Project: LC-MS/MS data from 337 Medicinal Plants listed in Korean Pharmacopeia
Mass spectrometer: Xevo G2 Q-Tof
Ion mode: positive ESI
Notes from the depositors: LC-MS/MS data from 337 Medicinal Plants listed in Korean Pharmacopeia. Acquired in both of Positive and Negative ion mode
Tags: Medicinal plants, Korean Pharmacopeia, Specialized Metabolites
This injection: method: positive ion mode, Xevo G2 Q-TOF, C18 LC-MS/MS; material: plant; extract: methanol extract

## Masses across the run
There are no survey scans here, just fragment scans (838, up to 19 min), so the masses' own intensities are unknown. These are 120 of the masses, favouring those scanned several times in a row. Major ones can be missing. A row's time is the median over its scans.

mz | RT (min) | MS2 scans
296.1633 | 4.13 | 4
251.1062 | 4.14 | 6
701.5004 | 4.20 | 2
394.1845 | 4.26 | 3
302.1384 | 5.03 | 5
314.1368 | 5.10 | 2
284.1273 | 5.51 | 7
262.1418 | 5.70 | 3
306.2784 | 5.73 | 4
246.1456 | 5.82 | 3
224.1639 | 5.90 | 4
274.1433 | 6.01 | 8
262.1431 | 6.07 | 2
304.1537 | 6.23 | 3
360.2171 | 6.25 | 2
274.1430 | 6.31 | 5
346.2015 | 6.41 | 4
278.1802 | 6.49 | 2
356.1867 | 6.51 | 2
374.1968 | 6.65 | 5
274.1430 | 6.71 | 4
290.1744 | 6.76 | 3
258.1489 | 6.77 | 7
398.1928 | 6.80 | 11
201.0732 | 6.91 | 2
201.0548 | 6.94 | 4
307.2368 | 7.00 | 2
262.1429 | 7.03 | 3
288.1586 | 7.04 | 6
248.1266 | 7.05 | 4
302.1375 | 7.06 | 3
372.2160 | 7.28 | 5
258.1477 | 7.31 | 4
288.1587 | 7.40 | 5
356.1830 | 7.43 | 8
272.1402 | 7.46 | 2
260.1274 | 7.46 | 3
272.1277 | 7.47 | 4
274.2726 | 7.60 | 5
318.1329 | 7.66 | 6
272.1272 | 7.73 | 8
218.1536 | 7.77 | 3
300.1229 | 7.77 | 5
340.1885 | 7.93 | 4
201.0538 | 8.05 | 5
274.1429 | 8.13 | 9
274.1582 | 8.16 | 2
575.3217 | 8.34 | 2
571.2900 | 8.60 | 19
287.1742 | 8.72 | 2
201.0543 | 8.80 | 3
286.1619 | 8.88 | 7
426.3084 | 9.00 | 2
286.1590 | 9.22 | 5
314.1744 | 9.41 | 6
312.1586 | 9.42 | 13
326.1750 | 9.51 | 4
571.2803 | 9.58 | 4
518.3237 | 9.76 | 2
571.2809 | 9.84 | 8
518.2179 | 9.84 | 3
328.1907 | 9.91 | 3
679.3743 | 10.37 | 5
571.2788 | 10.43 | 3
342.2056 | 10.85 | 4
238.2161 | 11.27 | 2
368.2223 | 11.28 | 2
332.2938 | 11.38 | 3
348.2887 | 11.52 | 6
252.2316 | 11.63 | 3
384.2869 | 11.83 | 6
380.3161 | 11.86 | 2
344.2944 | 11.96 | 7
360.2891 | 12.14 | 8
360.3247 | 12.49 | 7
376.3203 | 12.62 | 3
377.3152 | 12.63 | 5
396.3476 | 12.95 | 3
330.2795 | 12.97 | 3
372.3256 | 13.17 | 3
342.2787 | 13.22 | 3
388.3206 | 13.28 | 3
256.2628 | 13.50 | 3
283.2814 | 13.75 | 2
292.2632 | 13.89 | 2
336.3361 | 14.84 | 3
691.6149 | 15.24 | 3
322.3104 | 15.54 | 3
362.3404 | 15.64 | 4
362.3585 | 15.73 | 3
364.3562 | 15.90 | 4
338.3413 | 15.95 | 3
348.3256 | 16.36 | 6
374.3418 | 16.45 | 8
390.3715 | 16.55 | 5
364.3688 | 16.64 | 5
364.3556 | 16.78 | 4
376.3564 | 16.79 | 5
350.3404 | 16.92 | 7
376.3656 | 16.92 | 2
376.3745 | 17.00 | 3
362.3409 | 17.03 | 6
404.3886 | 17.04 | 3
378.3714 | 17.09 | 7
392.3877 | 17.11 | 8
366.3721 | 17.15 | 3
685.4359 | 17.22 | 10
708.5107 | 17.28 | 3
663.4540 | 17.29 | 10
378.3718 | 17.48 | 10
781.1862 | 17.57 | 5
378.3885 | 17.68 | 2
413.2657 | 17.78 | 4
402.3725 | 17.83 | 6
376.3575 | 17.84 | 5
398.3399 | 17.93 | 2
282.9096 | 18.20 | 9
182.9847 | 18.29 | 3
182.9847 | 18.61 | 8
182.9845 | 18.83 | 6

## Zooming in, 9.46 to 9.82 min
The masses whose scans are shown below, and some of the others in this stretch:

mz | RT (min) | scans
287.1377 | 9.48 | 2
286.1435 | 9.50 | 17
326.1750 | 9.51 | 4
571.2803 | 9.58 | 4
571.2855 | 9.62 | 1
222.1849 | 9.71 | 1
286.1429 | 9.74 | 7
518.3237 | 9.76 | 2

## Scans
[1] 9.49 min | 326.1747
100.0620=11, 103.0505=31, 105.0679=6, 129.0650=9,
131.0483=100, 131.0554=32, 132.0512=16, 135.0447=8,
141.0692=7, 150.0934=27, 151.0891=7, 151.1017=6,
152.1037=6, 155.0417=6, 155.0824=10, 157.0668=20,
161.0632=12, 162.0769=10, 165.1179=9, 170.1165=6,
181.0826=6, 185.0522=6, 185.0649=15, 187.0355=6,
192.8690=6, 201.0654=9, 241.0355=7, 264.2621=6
Ion formula probably C20H24NO3+. Some main peaks are unassigned, so the spectrum may be mixed.

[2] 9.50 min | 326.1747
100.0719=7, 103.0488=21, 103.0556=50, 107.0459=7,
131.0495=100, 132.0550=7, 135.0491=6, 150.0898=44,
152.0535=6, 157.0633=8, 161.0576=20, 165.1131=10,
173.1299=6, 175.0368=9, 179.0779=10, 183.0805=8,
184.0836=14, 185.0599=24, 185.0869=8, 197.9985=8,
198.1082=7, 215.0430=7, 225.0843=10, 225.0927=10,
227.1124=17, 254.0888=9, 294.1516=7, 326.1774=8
Ion C20H24NO3+, likely [M+H]+ of C20H23NO3; structure open. Confidence 0.81.
Peaks: 185.0599 C12H9O2+; 183.0805 C13H11O+; 175.0368 C10H7O3+; 161.0576 C10H9O2+; 157.0633 C11H9O+; 150.0898 C9H12NO+; 131.0495 C9H7O+
Chance of each structure for C20H23NO3 [M+H]+: CCOC(CNC(=O)C=Cc1ccccc1)c1ccc(OC)cc1 (0.17); O=C(C=CC=CCCC=Cc1ccc2c(c1)OCO2)N1CCCC1 (0.04); none of these (0.79)

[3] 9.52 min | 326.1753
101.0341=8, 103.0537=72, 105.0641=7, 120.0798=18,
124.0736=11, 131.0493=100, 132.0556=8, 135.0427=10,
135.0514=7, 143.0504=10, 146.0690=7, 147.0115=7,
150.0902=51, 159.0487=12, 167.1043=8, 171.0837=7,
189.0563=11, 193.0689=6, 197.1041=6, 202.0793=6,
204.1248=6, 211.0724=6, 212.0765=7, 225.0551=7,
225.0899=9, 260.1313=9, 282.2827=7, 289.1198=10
Ion formula probably C20H24NO3+. Confidence 0.58.
Peaks: 225.0899 C15H13O2+; 225.0551 C14H9O3+; 211.0724 C14H11O2+; 167.1043 C10H15O2+; 150.0902 C9H12NO+; 135.0427 C8H7O2+; 131.0493 C9H7O+; 124.0736 C7H10NO+; 120.0798 C8H10N+; 103.0537 C8H7+
Chance of each structure for C20H23NO3 [M+H]+: CCOC(CNC(=O)C=Cc1ccccc1)c1ccc(OC)cc1 (0.38); none of these (0.62)

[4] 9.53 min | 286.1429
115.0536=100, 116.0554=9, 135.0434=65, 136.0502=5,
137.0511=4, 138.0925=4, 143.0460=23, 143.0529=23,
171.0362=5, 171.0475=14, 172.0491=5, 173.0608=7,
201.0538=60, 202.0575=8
Composition C17H20NO3+; not identified further. A better scan would help confirm this. Confidence 0.94.
Peaks: 201.0538 C12H9O3+; 135.0434 C8H7O2+; 115.0536 C9H7+

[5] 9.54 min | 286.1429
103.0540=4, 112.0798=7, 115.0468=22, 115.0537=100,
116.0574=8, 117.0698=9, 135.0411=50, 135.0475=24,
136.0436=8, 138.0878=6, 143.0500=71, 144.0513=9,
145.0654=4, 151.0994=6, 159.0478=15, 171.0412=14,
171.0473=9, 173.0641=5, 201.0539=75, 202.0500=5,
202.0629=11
Low-mass fragments fit 117.0698 C9H9+, 115.0537 C9H7+. No confident formula. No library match.

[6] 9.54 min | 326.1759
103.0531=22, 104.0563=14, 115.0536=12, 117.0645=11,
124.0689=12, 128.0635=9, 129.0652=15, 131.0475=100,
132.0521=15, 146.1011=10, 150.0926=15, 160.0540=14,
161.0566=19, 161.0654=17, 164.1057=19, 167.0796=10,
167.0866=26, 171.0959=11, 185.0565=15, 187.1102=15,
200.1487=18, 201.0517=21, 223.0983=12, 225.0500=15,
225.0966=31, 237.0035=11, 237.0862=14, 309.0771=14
Ion formula probably C20H24NO3+. A better scan would help confirm this. Some main peaks are unassigned, so the spectrum may be mixed.

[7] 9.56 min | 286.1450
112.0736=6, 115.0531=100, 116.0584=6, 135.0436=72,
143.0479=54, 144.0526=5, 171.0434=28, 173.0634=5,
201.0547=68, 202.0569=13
Piperine, C17H19NO3, [M+H]+, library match (level 2). SMILES O=C(C=CC=Cc1ccc2c(c1)OCO2)N1CCCCC1. Belongs to Alkaloids and derivatives.
Peaks: 201.0547 C12H9O3+ from *C(=O)C=CC=Cc1ccc2c(c1)OCO2; 171.0434 C11H7O2+; 143.0479 C10H7O+; 135.0436 C8H7O2+; 115.0531 C9H7+; 112.0736 C6H10NO+ from *C(=O)N1CCCCC1

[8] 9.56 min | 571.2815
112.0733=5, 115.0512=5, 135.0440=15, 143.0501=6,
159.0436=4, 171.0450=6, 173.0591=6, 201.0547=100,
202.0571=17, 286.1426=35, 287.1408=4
Composition C34H39N2O6+; not identified further. A better scan would help confirm this. Confidence 0.98.
Peaks: 287.1408 C21H19O+; 286.1426 C17H20NO3+; 201.0547 C12H9O3+; 173.0591 C11H9O2+; 159.0436 C10H7O2+; 135.0440 C8H7O2+

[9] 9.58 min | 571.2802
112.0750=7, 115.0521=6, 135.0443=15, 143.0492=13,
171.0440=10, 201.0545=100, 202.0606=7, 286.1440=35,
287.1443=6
Composition C34H39N2O6+; not identified further. Confidence 1.00. Likely class: Benzodioxoles.
Peaks: 201.0545 C12H9O3+; 171.0440 C11H7O2+; 143.0492 C10H7O+; 135.0443 C8H7O2+; 112.0750 C6H10NO+

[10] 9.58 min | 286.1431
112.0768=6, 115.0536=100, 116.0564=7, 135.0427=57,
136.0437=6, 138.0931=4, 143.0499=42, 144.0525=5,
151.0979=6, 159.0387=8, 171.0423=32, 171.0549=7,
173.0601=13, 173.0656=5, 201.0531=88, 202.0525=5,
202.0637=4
[M+H]+ of Piperine (C17H19NO3); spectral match. O=C(C=CC=Cc1ccc2c(c1)OCO2)N1CCCCC1. (Alkaloids and derivatives).
Peaks: 201.0531 C12H9O3+ from *C(=O)C=CC=Cc1ccc2c(c1)OCO2; 173.0601 C11H9O2+ from *C=CC=Cc1ccc2c(c1)OCO2; 171.0423 C11H7O2+; 135.0427 C8H7O2+; 115.0536 C9H7+

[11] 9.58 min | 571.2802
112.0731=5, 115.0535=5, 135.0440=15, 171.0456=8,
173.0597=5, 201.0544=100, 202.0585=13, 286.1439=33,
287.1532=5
Composition C34H39N2O6+; not identified further. Confidence 1.00. Likely class: Benzodioxoles.
Peaks: 287.1532 C20H19N2+; 286.1439 C17H20NO3+; 201.0544 C12H9O3+; 173.0597 C11H9O2+; 135.0440 C8H7O2+; 115.0535 C9H7+

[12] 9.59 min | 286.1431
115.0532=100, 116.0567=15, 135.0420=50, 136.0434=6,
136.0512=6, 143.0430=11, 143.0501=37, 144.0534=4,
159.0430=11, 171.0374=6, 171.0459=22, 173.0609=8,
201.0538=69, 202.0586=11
No confident formula. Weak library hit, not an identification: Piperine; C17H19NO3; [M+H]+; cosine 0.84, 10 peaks.

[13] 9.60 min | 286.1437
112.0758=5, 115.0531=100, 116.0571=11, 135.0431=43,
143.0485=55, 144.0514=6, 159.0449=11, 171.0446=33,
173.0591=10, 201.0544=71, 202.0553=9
Piperine, C17H19NO3, [M+H]+, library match (level 2). SMILES O=C(C=CC=Cc1ccc2c(c1)OCO2)N1CCCCC1. Compound class: Alkaloids and derivatives.
Peaks: 201.0544 C12H9O3+ from *C(=O)C=CC=Cc1ccc2c(c1)OCO2; 173.0591 C11H9O2+ from *C=CC=Cc1ccc2c(c1)OCO2; 143.0485 C10H7O+; 135.0431 C8H7O2+; 115.0531 C9H7+; 112.0758 C6H10NO+ from *C(=O)N1CCCCC1

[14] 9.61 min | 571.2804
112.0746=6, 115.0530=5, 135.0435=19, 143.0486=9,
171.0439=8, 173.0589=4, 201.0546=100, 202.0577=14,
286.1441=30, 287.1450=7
Composition C34H39N2O6+; not identified further. Confidence 1.00. Likely class: Benzodioxoles.
Peaks: 201.0546 C12H9O3+; 173.0589 C11H9O2+; 171.0439 C11H7O2+; 143.0486 C10H7O+; 135.0435 C8H7O2+; 115.0530 C9H7+; 112.0746 C6H10NO+

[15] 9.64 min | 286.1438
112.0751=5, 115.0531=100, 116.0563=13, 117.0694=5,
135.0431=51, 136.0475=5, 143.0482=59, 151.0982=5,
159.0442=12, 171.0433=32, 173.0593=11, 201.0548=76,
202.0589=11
Level 2: Piperine | C17H19NO3 | [M+H]+ | O=C(C=CC=Cc1ccc2c(c1)OCO2)N1CCCCC1. (Alkaloids and derivatives).
Peaks: 201.0548 C12H9O3+ from *C(=O)C=CC=Cc1ccc2c(c1)OCO2; 173.0593 C11H9O2+ from *C=CC=Cc1ccc2c(c1)OCO2; 171.0433 C11H7O2+; 159.0442 C10H7O2+; 143.0482 C10H7O+; 135.0431 C8H7O2+; 117.0694 C9H9+; 115.0531 C9H7+; 112.0751 C6H10NO+ from *C(=O)N1CCCCC1

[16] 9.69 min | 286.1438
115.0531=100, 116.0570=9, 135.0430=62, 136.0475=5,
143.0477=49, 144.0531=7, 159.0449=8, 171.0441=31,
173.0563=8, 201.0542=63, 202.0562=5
[M+H]+, C17H19NO3, O=C(C=CC=Cc1ccc2c(c1)OCO2)N1CCCCC1, Piperine [level 2]. Belongs to Alkaloids and derivatives.
Peaks: 201.0542 C12H9O3+ from *C(=O)C=CC=Cc1ccc2c(c1)OCO2; 171.0441 C11H7O2+; 143.0477 C10H7O+; 135.0430 C8H7O2+; 115.0531 C9H7+

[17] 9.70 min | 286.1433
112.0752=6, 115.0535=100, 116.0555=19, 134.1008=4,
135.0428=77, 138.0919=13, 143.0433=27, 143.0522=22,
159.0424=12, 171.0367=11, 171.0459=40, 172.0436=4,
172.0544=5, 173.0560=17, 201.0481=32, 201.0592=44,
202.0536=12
Low-mass fragments fit 138.0919 C8H12NO+, 115.0535 C9H7+. No confident formula. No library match.

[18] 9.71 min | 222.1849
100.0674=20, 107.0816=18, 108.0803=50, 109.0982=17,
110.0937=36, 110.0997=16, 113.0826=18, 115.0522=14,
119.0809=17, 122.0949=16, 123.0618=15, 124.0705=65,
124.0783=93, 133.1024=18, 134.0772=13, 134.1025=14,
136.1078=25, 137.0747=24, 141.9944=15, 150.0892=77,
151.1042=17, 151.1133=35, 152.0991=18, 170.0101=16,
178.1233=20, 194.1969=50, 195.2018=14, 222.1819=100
Ion C14H24NO+, likely [M+H]+ of C14H23NO; structure open. Some main peaks are unassigned, so the spectrum may be mixed.

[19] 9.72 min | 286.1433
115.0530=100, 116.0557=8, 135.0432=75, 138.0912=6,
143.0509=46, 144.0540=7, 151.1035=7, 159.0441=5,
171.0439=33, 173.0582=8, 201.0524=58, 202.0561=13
C17H19NO3, [M+H]+: Piperine or an isomer (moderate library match). O=C(C=CC=Cc1ccc2c(c1)OCO2)N1CCCCC1. Compound class: Alkaloids and derivatives.
Peaks: 201.0524 C12H9O3+; 173.0582 C11H9O2+; 171.0439 C11H7O2+; 159.0441 C10H7O2+; 135.0432 C8H7O2+; 115.0530 C9H7+

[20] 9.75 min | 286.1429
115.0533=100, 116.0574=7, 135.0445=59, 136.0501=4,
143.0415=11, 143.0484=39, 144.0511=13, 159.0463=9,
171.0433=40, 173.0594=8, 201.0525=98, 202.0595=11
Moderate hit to Piperine, c1cc2c(cc1C=CC=CC(=O)N1CCCCC1)OCO2; C17H19NO3 as [M+H]+. The formula is firmer than the structure. Belongs to Alkaloids and derivatives.
Peaks: 201.0525 C12H9O3+; 173.0594 C11H9O2+; 171.0433 C11H7O2+; 143.0484 C10H7O+; 135.0445 C8H7O2+; 115.0533 C9H7+

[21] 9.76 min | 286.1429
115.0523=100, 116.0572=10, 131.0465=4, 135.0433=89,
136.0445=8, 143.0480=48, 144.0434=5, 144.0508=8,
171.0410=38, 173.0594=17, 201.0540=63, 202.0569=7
Tentative: Piperine (C17H19NO3, [M+H]+), O=C(C=CC=Cc1ccc2c(c1)OCO2)N1CCCCC1, or a close isomer. Belongs to Alkaloids and derivatives.
Peaks: 201.0540 C12H9O3+; 173.0594 C11H9O2+; 143.0480 C10H7O+; 135.0433 C8H7O2+; 115.0523 C9H7+

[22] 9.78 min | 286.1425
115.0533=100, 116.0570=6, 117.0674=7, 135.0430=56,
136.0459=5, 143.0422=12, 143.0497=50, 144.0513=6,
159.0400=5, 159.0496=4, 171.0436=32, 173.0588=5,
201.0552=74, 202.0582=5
[M+H]+ of Piperine (C17H19NO3); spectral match. O=C(C=CC=Cc1ccc2c(c1)OCO2)N1CCCCC1. Class: Alkaloids and derivatives.
Peaks: 173.0588 C11H9O2+ from *C=CC=Cc1ccc2c(c1)OCO2; 171.0436 C11H7O2+; 143.0497 C10H7O+; 135.0430 C8H7O2+; 115.0533 C9H7+

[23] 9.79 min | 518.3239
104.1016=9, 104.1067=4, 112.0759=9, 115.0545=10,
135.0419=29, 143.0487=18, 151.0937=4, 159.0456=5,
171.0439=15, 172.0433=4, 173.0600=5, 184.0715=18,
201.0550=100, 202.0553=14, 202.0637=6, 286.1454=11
Ion C26H49NO7P+, likely [M+H]+ of C26H48NO7P; structure open. Confidence 0.84. Likely class: Glycerophospholipids. A better scan would help confirm this.
Peaks: 202.0637 C15H8N+; 201.0550 C12H9O3+; 184.0715 C5H15NO4P+; 173.0600 C11H9O2+; 171.0439 C11H7O2+; 143.0487 C10H7O+; 135.0419 C8H7O2+; 115.0545 C9H7+; 112.0759 C6H10NO+; 104.1067 C5H14NO+

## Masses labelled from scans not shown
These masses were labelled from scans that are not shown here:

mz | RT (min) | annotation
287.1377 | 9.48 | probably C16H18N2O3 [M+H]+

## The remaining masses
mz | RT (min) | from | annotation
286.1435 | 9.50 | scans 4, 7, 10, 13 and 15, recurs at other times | putatively Piperine, C17H19NO3 [M+H]+ (perhaps background, or a peak's tail)
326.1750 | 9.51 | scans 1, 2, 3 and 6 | probably C20H23NO3 [M+H]+
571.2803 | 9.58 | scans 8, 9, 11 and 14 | probably C34H39N2O6+
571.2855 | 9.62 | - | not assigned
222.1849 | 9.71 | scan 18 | probably C14H23NO [M+H]+ (the spectrum may be mixed)
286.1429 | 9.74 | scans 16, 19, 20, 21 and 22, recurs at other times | putatively Piperine, C17H19NO3 [M+H]+ (perhaps background, or a peak's tail)
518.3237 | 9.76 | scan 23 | probably C26H48NO7P [M+H]+